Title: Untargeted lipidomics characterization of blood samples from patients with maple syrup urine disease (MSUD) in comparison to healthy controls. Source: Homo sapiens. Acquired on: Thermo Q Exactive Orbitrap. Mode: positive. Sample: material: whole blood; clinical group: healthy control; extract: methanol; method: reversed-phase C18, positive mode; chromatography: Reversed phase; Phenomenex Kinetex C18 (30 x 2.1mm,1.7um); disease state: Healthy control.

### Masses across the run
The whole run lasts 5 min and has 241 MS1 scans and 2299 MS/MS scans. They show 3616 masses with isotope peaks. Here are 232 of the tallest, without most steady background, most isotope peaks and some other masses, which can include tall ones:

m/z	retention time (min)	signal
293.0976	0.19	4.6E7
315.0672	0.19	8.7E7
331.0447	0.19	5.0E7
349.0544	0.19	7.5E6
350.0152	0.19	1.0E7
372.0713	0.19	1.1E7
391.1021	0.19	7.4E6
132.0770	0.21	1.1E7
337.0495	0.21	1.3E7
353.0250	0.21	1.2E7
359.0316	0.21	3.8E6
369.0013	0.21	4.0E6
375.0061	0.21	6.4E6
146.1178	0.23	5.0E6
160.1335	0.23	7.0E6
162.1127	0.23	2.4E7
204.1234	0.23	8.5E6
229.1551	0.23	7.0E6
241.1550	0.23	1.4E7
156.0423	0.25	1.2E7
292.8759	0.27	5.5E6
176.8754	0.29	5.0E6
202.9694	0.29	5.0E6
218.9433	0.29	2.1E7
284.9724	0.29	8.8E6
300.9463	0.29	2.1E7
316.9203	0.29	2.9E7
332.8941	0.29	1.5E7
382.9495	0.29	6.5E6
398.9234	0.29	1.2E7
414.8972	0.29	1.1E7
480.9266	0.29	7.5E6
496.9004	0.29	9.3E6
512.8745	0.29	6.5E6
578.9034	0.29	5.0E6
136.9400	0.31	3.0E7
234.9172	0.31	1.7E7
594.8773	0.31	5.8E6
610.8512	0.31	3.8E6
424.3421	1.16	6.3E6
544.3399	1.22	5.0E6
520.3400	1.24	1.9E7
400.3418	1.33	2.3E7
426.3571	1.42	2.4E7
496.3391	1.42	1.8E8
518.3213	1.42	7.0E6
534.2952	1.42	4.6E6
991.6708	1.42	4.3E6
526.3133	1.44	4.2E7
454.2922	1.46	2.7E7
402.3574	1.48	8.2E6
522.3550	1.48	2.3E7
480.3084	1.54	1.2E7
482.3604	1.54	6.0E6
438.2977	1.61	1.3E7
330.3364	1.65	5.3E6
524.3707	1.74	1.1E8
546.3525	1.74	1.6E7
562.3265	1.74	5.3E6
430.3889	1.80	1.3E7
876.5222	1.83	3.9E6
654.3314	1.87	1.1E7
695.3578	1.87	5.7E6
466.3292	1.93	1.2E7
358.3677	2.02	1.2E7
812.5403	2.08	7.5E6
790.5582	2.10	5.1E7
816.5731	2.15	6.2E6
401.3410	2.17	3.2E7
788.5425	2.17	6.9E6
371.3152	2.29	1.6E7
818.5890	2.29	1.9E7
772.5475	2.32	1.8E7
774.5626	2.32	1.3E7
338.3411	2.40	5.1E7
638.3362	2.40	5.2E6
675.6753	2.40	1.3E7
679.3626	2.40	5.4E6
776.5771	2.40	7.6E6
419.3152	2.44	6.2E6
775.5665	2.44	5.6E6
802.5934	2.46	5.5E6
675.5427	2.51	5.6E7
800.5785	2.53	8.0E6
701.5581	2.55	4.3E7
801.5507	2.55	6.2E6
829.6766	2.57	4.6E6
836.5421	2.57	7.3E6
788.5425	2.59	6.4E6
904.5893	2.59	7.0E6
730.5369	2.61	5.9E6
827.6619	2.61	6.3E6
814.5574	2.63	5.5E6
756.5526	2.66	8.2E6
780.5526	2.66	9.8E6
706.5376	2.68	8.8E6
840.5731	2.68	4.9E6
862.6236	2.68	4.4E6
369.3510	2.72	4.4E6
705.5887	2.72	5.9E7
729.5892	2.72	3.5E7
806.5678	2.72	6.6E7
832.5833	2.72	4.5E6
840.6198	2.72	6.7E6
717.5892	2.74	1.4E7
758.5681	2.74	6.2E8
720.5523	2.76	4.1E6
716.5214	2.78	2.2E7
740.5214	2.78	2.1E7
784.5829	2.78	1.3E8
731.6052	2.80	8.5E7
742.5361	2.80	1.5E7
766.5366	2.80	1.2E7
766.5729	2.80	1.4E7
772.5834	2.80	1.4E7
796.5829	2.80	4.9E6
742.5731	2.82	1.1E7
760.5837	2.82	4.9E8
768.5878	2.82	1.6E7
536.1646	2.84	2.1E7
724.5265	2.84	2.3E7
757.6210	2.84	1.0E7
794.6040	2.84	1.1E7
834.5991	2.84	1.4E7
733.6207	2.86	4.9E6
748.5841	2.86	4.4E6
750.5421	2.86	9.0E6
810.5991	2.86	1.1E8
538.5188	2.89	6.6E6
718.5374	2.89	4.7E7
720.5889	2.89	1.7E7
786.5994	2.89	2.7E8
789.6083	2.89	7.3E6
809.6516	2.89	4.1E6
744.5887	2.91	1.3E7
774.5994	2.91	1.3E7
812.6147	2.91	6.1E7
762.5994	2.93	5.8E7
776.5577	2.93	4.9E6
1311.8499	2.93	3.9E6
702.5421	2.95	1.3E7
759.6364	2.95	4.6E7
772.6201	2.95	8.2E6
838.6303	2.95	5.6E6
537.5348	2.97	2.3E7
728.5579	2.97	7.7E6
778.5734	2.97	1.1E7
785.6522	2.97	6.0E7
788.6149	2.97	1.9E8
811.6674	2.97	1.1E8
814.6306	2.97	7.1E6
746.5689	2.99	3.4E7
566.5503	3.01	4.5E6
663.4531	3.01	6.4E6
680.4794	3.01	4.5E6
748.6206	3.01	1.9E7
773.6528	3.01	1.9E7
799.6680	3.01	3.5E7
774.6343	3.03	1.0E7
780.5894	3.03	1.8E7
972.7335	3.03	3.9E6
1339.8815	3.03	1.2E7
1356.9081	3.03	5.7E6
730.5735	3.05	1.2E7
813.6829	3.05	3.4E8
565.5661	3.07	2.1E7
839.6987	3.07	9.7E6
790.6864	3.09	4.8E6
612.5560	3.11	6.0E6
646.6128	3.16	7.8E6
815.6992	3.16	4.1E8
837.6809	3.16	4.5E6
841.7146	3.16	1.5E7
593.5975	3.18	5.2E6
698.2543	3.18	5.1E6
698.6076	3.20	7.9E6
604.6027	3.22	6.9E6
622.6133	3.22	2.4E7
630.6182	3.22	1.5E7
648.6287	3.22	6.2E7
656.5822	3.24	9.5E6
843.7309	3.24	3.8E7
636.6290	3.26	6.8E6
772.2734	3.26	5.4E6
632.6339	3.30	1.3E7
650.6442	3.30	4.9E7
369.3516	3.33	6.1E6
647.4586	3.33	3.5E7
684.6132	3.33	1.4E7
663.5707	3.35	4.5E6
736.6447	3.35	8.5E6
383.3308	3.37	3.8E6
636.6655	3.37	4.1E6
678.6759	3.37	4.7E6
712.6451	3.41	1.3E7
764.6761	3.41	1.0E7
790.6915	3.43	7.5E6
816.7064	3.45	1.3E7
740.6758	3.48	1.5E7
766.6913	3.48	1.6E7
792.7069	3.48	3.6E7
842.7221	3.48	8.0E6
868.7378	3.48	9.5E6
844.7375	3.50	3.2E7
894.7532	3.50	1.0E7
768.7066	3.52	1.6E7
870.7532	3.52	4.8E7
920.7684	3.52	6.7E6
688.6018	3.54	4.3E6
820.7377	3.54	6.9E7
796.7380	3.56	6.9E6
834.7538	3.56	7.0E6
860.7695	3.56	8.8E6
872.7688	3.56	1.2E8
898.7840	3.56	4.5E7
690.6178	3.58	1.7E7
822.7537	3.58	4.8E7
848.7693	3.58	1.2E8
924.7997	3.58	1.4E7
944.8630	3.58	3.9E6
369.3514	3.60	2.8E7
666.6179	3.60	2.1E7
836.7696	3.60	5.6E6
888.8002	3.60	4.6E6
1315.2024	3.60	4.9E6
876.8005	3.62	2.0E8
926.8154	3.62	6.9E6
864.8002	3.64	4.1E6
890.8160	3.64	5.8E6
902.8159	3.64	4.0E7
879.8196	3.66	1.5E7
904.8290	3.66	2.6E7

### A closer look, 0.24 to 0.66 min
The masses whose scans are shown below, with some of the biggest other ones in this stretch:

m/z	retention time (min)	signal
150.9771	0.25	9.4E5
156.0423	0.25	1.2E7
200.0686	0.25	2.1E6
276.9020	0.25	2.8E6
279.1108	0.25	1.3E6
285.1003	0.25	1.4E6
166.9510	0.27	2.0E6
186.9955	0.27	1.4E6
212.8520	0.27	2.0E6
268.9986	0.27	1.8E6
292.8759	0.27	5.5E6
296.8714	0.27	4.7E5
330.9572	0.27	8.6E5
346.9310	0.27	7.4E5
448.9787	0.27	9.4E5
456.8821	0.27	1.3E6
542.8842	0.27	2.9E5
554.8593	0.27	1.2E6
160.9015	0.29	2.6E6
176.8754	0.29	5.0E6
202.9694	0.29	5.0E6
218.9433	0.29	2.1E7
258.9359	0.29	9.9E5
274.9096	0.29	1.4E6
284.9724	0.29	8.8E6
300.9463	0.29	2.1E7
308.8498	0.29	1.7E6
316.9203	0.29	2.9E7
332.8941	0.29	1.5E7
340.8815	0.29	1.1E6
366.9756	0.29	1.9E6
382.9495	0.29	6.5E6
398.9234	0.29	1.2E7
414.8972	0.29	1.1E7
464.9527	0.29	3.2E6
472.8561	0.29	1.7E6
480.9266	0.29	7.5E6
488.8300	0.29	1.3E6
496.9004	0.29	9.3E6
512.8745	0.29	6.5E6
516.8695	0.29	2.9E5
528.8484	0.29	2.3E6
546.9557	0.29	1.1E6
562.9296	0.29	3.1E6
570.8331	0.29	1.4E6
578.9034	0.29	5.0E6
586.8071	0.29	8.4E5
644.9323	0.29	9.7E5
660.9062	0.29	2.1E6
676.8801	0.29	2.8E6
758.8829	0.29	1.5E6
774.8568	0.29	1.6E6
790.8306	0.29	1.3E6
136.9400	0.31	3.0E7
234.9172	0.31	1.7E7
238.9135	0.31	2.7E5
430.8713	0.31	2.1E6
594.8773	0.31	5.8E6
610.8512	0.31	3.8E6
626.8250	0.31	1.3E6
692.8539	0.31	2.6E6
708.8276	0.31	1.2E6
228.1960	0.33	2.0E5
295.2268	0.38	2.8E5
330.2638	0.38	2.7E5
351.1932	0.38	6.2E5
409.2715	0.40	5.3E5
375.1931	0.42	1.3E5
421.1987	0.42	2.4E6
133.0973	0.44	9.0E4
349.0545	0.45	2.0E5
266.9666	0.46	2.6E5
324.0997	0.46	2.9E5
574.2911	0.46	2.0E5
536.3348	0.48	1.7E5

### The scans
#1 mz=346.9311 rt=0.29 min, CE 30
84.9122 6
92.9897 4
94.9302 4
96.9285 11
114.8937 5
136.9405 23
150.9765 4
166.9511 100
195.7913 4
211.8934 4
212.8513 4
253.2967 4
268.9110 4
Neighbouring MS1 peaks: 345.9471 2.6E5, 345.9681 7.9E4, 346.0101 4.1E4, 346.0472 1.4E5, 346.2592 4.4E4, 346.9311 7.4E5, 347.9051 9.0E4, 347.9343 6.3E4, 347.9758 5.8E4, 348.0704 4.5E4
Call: Likely inorganic or metal-containing ion. (p = 0.80)

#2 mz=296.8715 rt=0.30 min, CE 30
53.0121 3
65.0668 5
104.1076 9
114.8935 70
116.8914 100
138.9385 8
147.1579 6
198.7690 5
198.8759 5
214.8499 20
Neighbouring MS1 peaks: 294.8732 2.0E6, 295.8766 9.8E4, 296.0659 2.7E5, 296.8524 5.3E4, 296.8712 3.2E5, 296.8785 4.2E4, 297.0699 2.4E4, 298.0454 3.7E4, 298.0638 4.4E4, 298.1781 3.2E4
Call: Likely inorganic or metal-containing ion. (p = 0.80)

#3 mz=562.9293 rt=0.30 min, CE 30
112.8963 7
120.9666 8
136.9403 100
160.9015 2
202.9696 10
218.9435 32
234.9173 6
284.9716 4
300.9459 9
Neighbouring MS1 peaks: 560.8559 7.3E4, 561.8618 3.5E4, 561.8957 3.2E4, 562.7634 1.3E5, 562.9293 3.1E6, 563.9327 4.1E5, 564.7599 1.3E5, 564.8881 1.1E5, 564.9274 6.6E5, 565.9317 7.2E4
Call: Likely inorganic or metal-containing ion. (p = 0.80)

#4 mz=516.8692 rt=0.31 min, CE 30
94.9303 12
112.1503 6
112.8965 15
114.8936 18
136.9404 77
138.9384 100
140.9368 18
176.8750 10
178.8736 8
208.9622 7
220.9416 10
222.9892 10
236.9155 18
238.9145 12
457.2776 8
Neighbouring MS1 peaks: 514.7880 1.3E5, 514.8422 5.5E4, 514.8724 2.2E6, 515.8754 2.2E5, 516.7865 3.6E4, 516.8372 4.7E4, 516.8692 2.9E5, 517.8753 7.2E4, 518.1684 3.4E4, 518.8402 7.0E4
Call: Likely inorganic or metal-containing ion. (p = 0.80)

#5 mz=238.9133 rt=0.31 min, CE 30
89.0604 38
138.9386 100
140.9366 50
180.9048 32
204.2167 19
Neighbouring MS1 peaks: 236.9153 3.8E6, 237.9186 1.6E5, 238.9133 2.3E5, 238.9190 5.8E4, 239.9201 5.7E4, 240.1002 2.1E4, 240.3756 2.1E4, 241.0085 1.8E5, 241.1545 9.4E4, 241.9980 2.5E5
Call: Likely inorganic or metal-containing ion. (p = 0.65)

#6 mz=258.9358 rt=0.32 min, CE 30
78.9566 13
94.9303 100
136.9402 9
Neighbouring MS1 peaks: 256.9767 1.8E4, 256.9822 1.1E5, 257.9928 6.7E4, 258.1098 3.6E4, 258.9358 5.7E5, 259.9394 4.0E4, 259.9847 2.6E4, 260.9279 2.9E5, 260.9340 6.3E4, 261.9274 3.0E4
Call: Reads as salt cluster ion (C4H7O5Na2K2+). (p = 0.97)

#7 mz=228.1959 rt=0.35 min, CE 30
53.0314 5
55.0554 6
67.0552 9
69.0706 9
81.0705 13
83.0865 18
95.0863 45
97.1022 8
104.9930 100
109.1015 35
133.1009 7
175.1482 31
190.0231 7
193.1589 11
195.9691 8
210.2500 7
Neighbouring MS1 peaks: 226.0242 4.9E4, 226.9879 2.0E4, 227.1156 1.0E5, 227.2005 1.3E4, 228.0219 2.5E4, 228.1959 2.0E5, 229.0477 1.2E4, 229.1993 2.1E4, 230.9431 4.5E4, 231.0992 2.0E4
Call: The ion is C13H26NO2+. (p = 1.00).
Peaks: m/z 55.0554 C4H7+ loss of C9H19NO2 | m/z 67.0552 C5H7+ loss of C8H19NO2 | m/z 69.0706 C5H9+ loss of C8H17NO2 | m/z 81.0705 C6H9+ loss of C7H17NO2 | m/z 83.0865 C6H11+ loss of C7H15NO2 | m/z 95.0863 C7H11+ loss of C6H15NO2 | m/z 97.1022 C7H13+ loss of C6H13NO2 | m/z 109.1015 C8H13+ loss of C5H13NO2 | m/z 133.1009 C10H13+ | m/z 175.1482 C13H19+ loss of 2 H2O + NH3 | m/z 193.1589 C13H21O+ loss of H2O + NH3

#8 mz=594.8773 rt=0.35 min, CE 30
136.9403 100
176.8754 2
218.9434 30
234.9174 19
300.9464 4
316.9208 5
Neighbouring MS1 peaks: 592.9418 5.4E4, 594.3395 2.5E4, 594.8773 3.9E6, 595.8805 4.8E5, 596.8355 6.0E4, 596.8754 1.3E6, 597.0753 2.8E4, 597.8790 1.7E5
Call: Likely inorganic or metal-containing ion. (p = 0.80)

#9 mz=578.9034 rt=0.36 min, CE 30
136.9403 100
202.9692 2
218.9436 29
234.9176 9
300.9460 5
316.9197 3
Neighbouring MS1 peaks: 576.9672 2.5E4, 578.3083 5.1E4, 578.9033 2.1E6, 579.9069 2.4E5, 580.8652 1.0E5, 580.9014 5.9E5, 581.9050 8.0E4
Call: Likely inorganic or metal-containing ion. (p = 0.80)

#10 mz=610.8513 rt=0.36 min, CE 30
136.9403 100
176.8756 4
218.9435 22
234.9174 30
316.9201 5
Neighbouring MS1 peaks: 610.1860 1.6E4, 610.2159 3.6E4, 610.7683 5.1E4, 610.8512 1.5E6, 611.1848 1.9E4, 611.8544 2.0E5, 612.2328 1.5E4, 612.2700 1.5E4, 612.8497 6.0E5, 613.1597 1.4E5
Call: Likely inorganic or metal-containing ion. (p = 0.80)

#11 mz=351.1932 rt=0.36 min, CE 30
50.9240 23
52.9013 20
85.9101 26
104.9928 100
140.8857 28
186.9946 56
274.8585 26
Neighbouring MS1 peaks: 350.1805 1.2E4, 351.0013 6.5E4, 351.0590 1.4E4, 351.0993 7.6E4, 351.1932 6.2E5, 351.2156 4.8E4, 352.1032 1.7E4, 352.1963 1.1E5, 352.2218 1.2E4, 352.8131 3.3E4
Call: The ion is C18H32KO4+. This ion alone may not settle the call. Some main peaks are unassigned, so the spectrum may be mixed.

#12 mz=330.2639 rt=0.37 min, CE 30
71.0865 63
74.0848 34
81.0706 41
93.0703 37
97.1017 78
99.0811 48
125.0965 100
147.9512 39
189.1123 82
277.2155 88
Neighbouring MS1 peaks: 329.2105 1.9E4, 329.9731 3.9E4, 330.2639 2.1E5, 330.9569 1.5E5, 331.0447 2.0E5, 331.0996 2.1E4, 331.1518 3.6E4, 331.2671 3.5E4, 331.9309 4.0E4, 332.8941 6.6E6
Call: The ion is C18H36NO4+. (p = 0.97).
Peaks: m/z 71.0865 C5H11+ | m/z 81.0706 C6H9+ | m/z 93.0703 C7H9+ | m/z 97.1017 C7H13+ | m/z 99.0811 C6H11O+ | m/z 125.0965 C8H13O+ | m/z 189.1123 C9H17O4+ loss of C9H19N

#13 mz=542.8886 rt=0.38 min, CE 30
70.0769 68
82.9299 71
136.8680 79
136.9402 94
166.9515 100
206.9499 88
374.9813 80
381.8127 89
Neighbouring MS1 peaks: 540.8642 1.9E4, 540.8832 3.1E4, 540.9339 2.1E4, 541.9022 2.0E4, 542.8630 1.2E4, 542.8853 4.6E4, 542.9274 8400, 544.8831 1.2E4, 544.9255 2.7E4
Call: Likely inorganic or metal-containing ion. (p = 0.65)

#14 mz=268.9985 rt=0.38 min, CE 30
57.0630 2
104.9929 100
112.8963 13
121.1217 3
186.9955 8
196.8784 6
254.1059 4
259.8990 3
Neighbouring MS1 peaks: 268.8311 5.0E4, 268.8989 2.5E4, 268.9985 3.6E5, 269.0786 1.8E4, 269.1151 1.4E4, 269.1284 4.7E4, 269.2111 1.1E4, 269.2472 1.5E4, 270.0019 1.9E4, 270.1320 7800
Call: Reads as salt cluster ion (C6H9O6Na4+). (p = 0.97)

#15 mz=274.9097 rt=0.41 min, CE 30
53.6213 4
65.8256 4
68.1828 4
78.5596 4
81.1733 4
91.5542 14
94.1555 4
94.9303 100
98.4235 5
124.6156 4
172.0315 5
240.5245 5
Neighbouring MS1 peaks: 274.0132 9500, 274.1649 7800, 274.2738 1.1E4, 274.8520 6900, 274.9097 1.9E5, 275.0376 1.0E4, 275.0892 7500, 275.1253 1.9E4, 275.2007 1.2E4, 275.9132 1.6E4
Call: Likely inorganic or metal-containing ion. This scan alone may not settle the call. (p = 0.78)

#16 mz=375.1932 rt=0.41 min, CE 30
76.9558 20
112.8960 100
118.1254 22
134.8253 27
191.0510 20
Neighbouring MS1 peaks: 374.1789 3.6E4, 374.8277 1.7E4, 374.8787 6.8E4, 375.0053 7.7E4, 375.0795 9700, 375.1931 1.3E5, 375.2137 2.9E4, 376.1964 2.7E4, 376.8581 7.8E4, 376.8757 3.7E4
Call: Ion formula probably C20H32KO4+. Some main peaks are unassigned, so the spectrum may be mixed. The spectrum may be mixed.

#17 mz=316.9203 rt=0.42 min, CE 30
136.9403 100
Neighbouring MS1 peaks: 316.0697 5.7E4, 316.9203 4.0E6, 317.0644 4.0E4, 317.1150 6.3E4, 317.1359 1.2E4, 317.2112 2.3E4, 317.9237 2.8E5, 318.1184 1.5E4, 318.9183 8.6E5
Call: Reads as salt cluster ion (C4H9O8PNaK2+). (p = 0.95)

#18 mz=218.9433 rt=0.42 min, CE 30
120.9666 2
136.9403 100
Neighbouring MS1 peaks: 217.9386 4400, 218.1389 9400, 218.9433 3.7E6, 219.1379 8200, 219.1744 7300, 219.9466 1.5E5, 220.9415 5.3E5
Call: Reads as salt cluster ion (C2H6O6PNaK+). (p = 0.97)

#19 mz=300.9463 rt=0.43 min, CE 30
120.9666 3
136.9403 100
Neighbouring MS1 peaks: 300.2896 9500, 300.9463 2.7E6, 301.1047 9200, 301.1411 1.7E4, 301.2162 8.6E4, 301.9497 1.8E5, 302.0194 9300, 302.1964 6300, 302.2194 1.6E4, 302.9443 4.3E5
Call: Reads as salt cluster ion (C4H9O8PNa2K+). (p = 0.94)

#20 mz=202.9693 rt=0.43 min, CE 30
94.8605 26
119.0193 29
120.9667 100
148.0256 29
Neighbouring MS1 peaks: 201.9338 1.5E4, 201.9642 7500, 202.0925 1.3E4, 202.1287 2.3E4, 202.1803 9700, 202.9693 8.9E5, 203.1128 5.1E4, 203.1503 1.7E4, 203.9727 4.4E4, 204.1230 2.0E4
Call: Reads as salt cluster ion (C4H6O4Na2K+). This scan alone may not settle the call. (p = 0.94)

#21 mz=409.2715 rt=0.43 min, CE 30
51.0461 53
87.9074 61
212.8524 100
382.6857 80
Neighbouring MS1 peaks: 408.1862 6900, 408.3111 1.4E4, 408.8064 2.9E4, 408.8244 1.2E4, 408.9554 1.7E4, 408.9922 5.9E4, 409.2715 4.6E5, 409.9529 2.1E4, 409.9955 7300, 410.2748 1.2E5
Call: The ion is C22H42KO4+. This ion alone may not settle the call. Some main peaks are unassigned, so the spectrum may be mixed.

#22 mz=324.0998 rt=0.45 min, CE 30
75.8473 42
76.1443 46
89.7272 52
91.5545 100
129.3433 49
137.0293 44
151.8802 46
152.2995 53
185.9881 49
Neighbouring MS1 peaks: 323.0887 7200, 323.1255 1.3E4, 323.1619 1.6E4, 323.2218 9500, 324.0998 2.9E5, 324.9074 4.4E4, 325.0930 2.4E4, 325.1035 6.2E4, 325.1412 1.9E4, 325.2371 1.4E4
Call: Ion formula probably C17H19KNO3+. This ion alone may not settle the call. Some main peaks are unassigned, so the spectrum may be mixed.

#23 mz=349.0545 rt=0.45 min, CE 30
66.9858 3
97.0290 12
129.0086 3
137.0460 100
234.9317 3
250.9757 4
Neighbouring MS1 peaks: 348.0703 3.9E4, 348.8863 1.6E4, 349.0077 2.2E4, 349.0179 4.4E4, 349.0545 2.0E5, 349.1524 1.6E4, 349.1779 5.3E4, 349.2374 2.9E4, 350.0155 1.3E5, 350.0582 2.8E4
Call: Tentatively Inosine-5'-monophosphate, O=c1nc[nH]c2c1ncn2C1OC(COP(=O)(O)O)C(O)C1O (C10H13N4O8P, [M+H]+). (p = 0.58) The spectrum may be mixed.
Peaks: m/z 97.0290 C5H5O2+
Candidates for C10H13N4O8P [M+H]+, with the chance of each: Inosine-5'-monophosphate, O=c1nc[nH]c2c1ncn2C1OC(COP(=O)(O)O)C(O)C1O (0.58) | O=P(O)(O)OCC1OC(n2cnc3nc(O)ncc32)C(O)C1O (0.05) | Inosine 2'-phosphate, O=c1nc[nH]c2c1ncn2C1OC(CO)C(O)C1OP(=O)(O)O (0.04) | something else (0.33)

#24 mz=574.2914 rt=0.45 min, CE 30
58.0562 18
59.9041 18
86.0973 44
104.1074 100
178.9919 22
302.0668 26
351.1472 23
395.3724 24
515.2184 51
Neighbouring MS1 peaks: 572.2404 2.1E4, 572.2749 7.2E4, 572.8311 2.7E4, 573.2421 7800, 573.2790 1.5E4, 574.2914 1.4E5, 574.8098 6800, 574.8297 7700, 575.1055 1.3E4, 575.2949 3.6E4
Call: Fragments with one fitting formula: 104.1074 C5H14NO+, 86.0973 C5H12N+. Commonly read as 104.1074 (choline), 86.0973 (leucine or isoleucine immonium), though other structures fit.

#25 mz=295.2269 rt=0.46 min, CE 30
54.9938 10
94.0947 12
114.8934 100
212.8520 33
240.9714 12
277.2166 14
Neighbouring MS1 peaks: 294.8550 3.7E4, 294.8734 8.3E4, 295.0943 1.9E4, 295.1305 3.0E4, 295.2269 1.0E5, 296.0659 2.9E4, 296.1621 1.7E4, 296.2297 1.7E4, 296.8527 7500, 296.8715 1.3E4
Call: Ion formula probably C18H31O3+. Some main peaks are unassigned, so the spectrum may be mixed. The spectrum may be mixed.

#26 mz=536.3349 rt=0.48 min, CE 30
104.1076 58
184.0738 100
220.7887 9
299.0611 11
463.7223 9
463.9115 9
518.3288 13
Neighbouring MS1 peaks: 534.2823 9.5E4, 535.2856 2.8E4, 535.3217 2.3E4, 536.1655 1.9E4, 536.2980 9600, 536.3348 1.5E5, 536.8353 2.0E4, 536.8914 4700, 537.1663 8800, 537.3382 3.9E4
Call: A weak lead: LPC 18:2;O, C26H50NO8P, [M+H]+. (p = 0.92).
Peaks: m/z 104.1076 C5H14NO+ | m/z 184.0738 C5H15NO4P+ | m/z 518.3288 C26H49NO7P+ loss of H2O

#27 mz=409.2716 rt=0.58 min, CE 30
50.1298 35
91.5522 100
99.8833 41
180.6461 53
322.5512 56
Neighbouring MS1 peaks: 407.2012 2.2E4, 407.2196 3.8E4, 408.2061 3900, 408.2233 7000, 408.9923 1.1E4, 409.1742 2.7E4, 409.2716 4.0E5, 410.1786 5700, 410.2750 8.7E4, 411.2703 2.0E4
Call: The ion is C22H42KO4+. This ion alone may not settle the call. Some main peaks are unassigned, so the spectrum may be mixed.

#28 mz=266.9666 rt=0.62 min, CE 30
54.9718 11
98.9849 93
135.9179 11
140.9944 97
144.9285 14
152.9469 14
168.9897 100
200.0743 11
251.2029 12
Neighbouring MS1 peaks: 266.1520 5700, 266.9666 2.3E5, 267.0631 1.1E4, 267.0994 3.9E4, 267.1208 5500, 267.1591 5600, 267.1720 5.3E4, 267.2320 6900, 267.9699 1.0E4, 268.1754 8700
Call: Tentatively 2,3-Bisphosphoglyceric acid, O=C(O)C(COP(=O)(O)O)OP(=O)(O)O (C3H8O10P2, [M+H]+). This scan alone may not settle the call. (p = 0.53).
Peaks: m/z 98.9849 H4O4P+ loss of C3H5O6P | m/z 168.9897 C3H6O6P+ loss of H3PO4
Candidates for C3H8O10P2 [M+H]+, with the chance of each: 2,3-Bisphosphoglyceric acid, O=C(O)C(COP(=O)(O)O)OP(=O)(O)O (0.53) | 1,3-Bisphosphoglyceric acid, O=C(OP(=O)(O)O)C(O)COP(=O)(O)O (0.15) | something else (0.32)

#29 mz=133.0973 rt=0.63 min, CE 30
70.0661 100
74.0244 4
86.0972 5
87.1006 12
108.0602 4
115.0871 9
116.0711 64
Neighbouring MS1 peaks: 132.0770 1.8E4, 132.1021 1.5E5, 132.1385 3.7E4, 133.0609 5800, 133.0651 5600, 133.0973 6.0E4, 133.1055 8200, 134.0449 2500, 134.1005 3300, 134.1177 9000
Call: [M+H]+ of C5H12N2O2, probably Ornithine, NCCCC(N)C(=O)O. (p = 0.82). Class: Carboxylic acids and derivatives.
Peaks: m/z 70.0661 C4H8N+ loss of CH5NO2 | m/z 115.0871 C5H11N2O+ loss of H2O | m/z 116.0711 C5H10NO2+ loss of NH3
Candidates for C5H12N2O2 [M+H]+, with the chance of each: Ornithine, NCCCC(N)C(=O)O (0.82) | something else (0.18)

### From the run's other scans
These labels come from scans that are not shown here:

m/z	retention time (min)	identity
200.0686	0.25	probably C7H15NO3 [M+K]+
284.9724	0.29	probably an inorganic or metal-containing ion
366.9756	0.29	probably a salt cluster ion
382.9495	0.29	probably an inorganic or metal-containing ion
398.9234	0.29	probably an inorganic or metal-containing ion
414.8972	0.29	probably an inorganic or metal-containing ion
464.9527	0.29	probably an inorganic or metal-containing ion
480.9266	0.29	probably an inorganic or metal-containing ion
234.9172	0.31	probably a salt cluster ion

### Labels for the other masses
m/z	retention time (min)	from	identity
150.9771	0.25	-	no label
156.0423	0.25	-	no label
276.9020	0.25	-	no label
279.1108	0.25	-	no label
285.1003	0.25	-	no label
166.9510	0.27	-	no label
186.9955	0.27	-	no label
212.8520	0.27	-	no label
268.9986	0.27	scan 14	probably a salt cluster ion
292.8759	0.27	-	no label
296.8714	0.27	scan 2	probably an inorganic or metal-containing ion
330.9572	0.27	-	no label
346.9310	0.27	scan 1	probably an inorganic or metal-containing ion
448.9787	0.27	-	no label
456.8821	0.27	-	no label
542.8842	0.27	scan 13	probably an inorganic or metal-containing ion
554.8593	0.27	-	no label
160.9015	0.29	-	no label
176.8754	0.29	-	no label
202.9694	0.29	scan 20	probably a salt cluster ion
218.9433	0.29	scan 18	probably a salt cluster ion
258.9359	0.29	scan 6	probably a salt cluster ion
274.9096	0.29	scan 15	probably an inorganic or metal-containing ion
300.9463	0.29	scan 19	probably a salt cluster ion
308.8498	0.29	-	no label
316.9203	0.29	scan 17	probably a salt cluster ion
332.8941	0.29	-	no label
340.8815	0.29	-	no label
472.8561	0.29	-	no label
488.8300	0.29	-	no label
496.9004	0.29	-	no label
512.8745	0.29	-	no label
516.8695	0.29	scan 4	probably an inorganic or metal-containing ion
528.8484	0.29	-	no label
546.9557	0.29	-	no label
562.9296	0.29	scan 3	probably an inorganic or metal-containing ion
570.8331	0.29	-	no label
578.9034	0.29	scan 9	probably an inorganic or metal-containing ion
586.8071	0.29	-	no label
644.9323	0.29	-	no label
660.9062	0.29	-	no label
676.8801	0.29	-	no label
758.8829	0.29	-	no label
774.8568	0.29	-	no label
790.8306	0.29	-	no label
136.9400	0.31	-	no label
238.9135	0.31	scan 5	probably an inorganic or metal-containing ion
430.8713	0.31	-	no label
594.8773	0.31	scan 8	probably an inorganic or metal-containing ion
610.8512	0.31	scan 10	probably an inorganic or metal-containing ion
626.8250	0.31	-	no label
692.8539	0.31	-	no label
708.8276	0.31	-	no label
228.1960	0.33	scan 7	C13H26NO2+
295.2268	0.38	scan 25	tentatively C18H31O3+ (the spectrum may be mixed)
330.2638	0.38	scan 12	C18H36NO4+
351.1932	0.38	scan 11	probably C18H32KO4+ (the spectrum may be mixed)
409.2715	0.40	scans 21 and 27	probably C22H42KO4+ (the spectrum may be mixed)
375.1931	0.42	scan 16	tentatively C20H32KO4+ (the spectrum may be mixed)
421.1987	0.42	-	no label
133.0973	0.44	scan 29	likely Ornithine, C5H12N2O2 [M+H]+
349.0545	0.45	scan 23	tentatively Inosine-5'-monophosphate, C10H13N4O8P [M+H]+ (the spectrum may be mixed)
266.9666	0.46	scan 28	tentatively 2,3-Bisphosphoglyceric acid, C3H8O10P2 [M+H]+
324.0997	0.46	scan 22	tentatively C17H19KNO3+ (the spectrum may be mixed)
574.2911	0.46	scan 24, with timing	probably [M+K]+ of the molecule that gives 536.3348 (tentatively LPC 18:2;O)
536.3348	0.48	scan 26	tentatively LPC 18:2;O, C26H50NO8P [M+H]+

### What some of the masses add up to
- At 0.48 min, 2 masses probably come from one molecule, tentatively LPC 18:2;O (C26H50NO8P): 536.3348 [M+H]+ and 574.2911 [M+K]+.